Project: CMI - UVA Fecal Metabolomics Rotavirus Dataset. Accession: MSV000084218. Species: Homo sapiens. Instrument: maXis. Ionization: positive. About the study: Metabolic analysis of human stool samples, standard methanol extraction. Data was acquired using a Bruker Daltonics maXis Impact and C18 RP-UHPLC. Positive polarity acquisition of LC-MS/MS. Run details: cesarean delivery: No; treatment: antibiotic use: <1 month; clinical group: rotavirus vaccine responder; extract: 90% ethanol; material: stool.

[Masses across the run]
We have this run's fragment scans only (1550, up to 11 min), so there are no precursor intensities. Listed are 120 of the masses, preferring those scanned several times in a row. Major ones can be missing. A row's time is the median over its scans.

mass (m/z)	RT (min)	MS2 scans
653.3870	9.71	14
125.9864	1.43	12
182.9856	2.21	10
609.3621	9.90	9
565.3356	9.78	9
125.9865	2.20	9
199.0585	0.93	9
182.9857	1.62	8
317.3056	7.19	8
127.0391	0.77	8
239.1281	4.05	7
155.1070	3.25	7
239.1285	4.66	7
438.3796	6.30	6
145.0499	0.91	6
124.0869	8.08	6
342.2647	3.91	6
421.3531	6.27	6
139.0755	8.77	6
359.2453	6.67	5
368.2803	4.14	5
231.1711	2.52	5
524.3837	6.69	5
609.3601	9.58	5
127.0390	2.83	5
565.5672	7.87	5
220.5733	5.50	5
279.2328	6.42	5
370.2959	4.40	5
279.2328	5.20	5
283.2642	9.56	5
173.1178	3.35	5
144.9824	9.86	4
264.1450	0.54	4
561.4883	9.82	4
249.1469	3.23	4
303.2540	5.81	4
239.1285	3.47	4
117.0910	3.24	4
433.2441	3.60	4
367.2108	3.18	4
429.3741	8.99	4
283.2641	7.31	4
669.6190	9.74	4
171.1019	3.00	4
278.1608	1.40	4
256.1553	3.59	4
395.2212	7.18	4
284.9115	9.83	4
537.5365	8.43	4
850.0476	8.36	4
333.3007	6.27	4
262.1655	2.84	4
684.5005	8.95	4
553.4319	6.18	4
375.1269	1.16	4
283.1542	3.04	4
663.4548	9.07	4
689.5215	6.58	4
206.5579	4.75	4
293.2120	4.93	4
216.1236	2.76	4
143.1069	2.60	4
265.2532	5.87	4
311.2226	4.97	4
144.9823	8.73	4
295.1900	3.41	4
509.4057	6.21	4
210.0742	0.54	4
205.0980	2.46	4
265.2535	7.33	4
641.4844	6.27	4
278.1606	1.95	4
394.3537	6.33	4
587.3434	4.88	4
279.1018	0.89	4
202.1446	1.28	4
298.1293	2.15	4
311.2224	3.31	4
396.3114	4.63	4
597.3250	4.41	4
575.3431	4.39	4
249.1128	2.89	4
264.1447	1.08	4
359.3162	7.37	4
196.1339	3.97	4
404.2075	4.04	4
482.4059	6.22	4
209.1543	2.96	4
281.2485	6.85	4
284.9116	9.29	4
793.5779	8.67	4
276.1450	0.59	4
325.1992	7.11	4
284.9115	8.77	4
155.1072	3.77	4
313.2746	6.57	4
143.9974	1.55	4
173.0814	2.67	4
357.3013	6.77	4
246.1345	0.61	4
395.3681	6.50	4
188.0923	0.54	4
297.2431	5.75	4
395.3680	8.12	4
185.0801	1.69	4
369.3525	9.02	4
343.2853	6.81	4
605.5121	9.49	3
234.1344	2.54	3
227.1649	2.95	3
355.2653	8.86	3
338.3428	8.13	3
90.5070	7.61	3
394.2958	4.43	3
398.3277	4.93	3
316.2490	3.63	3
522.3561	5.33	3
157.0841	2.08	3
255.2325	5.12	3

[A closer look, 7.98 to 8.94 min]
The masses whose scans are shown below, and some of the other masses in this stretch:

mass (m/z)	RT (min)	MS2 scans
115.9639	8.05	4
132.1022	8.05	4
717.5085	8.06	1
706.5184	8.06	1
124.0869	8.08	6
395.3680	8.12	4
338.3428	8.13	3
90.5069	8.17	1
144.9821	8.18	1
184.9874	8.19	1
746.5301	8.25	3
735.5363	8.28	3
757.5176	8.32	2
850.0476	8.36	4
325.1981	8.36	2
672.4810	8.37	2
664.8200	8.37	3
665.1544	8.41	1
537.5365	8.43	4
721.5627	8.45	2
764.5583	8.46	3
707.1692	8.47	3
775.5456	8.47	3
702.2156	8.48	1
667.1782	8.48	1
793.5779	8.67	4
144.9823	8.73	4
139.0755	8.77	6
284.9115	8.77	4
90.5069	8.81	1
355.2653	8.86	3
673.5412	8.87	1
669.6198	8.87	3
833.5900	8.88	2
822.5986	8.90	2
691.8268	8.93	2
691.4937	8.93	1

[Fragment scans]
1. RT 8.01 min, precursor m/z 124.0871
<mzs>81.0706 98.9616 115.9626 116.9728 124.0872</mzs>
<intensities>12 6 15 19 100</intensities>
Ion formula probably C6H10N3+. A better scan would help confirm this.

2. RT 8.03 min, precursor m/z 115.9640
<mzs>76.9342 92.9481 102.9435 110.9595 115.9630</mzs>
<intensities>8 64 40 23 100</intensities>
Reads as inorganic or metal-containing ion.

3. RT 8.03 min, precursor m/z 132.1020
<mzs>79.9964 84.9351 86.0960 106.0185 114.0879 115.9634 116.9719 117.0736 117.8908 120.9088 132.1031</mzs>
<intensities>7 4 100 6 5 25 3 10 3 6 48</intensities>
Tentatively Leucine, CC(C)CC(N)C(=O)O or a related isomer (C6H13NO2, [M+H]+). Class: Carboxylic acids and derivatives.
Peak formulas, by exact mass:
132.1031: C6H14NO2+ precursor
86.0960: C5H12N+ (CH2O2 lost)

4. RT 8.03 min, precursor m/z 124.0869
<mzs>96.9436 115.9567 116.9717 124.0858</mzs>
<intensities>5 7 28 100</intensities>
Ion formula probably C6H10N3+. A better scan would help confirm this.

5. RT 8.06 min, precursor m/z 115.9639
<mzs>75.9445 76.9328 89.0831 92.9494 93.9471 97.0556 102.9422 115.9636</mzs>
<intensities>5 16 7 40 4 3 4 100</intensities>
Reads as inorganic or metal-containing ion.

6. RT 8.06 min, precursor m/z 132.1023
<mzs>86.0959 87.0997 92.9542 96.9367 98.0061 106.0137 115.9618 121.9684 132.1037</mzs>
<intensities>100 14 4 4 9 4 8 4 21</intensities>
Tentatively Leucine, CC(C)CC(N)C(=O)O or a related isomer (C6H13NO2, [M+H]+). Class: Carboxylic acids and derivatives.
Peak formulas, by exact mass:
86.0959: C5H12N+ (CH2O2 lost)

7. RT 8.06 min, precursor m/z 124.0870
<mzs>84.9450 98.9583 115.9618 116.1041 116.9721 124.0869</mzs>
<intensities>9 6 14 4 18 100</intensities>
Ion formula probably C6H10N3+.

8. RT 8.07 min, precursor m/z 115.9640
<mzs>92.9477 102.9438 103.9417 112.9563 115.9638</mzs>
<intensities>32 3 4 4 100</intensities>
Reads as inorganic or metal-containing ion.

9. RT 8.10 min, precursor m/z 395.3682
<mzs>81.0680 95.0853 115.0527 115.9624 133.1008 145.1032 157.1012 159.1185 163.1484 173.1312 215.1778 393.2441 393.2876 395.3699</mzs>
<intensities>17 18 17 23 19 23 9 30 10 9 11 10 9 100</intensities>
By mass alone: 163.1484 C12H19+, 157.1012 C12H13+, 133.1008 C10H13+, 95.0853 C7H11+. No formula scored well. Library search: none.

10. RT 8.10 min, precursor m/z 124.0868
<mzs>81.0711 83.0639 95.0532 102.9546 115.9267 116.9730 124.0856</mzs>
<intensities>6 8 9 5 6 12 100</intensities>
Ion formula probably C6H10N3+. A better scan would help confirm this.

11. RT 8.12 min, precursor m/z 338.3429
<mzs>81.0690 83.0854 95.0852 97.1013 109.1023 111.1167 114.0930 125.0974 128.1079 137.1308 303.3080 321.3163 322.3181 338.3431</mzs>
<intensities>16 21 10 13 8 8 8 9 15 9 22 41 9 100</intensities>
Ion C22H44NO+, likely [M+H]+ of C22H43NO; structure open.
Peak formulas, by exact mass:
338.3431: C22H44NO+ precursor
321.3163: C22H41O+ (NH3 lost)
128.1079: C7H14NO+
111.1167: C8H15+
97.1013: C7H13+
95.0852: C7H11+
83.0854: C6H11+
81.0690: C6H9+

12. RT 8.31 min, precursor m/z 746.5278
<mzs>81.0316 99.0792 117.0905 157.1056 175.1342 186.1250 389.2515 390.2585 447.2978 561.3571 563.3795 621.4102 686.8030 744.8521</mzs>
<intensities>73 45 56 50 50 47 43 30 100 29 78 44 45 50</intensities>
No formula scored well. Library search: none.

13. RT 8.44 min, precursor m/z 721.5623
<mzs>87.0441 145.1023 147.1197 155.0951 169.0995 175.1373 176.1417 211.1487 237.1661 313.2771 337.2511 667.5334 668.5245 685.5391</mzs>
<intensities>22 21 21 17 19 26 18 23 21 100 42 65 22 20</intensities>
Ion formula probably C43H77O8+. A better scan would help confirm this.

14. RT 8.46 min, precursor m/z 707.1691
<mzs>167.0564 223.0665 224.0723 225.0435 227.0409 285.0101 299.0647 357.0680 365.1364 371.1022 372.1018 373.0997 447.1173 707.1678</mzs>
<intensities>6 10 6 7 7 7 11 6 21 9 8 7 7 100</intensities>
By mass alone: 167.0564 C6H7N4O2+. No formula scored well. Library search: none.

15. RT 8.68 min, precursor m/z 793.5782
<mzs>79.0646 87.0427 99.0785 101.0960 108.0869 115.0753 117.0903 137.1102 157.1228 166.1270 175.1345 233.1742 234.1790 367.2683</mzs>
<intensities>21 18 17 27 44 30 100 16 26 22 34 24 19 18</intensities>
By mass alone: 157.1228 C9H17O2+, 115.0753 C6H11O2+, 101.0960 C6H13O+. No formula scored well. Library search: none.

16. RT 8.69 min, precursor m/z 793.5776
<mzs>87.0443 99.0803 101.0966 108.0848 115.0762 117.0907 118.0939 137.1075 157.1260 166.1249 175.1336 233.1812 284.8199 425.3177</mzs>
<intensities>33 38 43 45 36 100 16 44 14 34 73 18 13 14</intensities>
By mass alone: 137.1075 C8H13N2+, 117.0907 C6H13O2+, 101.0966 C6H13O+, 99.0803 C6H11O+, 87.0443 C4H7O2+. No formula scored well. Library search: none.

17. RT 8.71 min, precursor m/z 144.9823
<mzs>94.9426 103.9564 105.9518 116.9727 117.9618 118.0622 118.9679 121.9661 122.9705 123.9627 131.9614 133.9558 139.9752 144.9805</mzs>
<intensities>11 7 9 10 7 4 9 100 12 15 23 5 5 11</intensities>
Reads as inorganic or metal-containing ion.

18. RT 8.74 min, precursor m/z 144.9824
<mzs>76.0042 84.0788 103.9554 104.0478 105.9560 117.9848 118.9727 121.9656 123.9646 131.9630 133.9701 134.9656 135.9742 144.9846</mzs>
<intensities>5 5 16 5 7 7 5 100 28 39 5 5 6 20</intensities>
Reads as inorganic or metal-containing ion.

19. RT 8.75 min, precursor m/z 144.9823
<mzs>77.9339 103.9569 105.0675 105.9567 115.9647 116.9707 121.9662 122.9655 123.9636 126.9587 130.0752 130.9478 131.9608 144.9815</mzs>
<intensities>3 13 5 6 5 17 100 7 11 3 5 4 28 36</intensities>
Reads as inorganic or metal-containing ion.

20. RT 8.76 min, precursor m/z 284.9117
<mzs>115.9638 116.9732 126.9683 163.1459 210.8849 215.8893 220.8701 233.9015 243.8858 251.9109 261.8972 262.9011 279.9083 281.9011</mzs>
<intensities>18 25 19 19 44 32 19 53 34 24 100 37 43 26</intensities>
Reads as inorganic or metal-containing ion.

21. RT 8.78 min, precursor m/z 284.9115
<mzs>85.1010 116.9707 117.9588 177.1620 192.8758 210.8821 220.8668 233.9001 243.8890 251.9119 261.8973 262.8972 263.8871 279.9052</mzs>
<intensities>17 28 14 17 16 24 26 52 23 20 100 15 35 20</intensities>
Reads as inorganic or metal-containing ion.

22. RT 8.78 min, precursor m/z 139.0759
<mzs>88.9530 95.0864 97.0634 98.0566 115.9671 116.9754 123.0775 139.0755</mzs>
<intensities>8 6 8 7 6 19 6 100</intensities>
Ion C8H11O2+, likely [M+H]+ of C8H10O2; structure open.

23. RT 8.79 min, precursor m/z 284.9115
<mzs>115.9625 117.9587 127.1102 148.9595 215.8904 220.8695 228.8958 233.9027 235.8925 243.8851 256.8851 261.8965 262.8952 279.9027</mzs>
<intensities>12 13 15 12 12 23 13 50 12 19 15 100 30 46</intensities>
Reads as inorganic or metal-containing ion.

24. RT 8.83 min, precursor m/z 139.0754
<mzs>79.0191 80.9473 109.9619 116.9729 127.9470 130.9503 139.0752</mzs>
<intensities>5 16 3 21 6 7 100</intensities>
Ion formula probably C8H11O2+. A better scan would help confirm this.

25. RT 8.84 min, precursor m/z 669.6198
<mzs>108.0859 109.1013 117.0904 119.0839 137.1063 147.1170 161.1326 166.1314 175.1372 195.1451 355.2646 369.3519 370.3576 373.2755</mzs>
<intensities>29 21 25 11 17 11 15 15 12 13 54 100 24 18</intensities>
By mass alone: 161.1326 C12H17+, 147.1170 C11H15+, 109.1013 C8H13+. Formula candidates: C45H81O3+, score 0.18. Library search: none.

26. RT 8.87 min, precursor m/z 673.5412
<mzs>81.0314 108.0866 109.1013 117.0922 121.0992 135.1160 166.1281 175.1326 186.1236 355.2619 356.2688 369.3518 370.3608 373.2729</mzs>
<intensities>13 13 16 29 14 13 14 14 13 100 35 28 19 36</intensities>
The ion is C42H73O6+.

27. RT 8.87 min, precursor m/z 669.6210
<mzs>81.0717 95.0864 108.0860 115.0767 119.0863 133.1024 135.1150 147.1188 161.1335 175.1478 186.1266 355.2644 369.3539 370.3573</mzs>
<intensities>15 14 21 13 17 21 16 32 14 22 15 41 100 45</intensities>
No formula scored well. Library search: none.

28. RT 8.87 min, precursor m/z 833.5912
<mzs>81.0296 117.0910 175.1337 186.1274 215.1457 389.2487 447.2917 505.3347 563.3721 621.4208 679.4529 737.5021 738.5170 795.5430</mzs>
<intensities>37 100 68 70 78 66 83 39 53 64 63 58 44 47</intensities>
By mass alone: 117.0910 C6H13O2+. No formula scored well. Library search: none.

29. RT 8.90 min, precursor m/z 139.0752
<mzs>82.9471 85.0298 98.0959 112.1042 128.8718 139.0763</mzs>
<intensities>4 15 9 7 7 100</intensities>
Ion formula probably C8H11O2+. A better scan would help confirm this.

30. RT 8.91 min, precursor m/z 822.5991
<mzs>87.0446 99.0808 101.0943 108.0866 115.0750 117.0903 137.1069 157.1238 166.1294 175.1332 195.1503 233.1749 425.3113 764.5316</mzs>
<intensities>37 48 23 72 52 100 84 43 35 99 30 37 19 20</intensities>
By mass alone: 137.1069 C8H13N2+, 115.0750 C6H11O2+, 99.0808 C6H11O+, 87.0446 C4H7O2+. No formula scored well. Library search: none.

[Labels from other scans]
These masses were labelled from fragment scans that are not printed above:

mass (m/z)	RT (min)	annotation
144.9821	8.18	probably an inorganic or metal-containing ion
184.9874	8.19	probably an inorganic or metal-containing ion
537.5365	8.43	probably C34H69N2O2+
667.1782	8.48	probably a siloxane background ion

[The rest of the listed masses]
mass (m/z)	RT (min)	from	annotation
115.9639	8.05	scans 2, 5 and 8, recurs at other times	probably an inorganic or metal-containing ion (perhaps background, or a peak's tail)
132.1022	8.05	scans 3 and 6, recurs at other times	tentatively Leucine or an isomer, C6H13NO2 [M+H]+ (perhaps background, or a peak's tail)
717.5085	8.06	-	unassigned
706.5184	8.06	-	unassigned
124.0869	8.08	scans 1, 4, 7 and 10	tentatively C6H10N3+
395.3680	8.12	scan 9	unassigned
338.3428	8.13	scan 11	probably C22H43NO [M+H]+
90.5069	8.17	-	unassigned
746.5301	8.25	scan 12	unassigned
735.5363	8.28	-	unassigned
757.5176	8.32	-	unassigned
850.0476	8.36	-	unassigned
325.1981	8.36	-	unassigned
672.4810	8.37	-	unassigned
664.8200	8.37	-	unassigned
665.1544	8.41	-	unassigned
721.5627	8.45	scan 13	tentatively C43H77O8+
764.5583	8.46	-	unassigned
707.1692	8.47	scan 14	unassigned
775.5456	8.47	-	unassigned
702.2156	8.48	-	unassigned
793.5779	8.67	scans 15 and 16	unassigned
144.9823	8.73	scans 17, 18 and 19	probably an inorganic or metal-containing ion
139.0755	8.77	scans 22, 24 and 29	probably C8H10O2 [M+H]+
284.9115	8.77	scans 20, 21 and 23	probably an inorganic or metal-containing ion
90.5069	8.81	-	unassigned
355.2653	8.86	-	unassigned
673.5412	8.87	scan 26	probably C42H73O6+
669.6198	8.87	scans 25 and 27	unassigned
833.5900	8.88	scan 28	unassigned
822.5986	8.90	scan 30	unassigned
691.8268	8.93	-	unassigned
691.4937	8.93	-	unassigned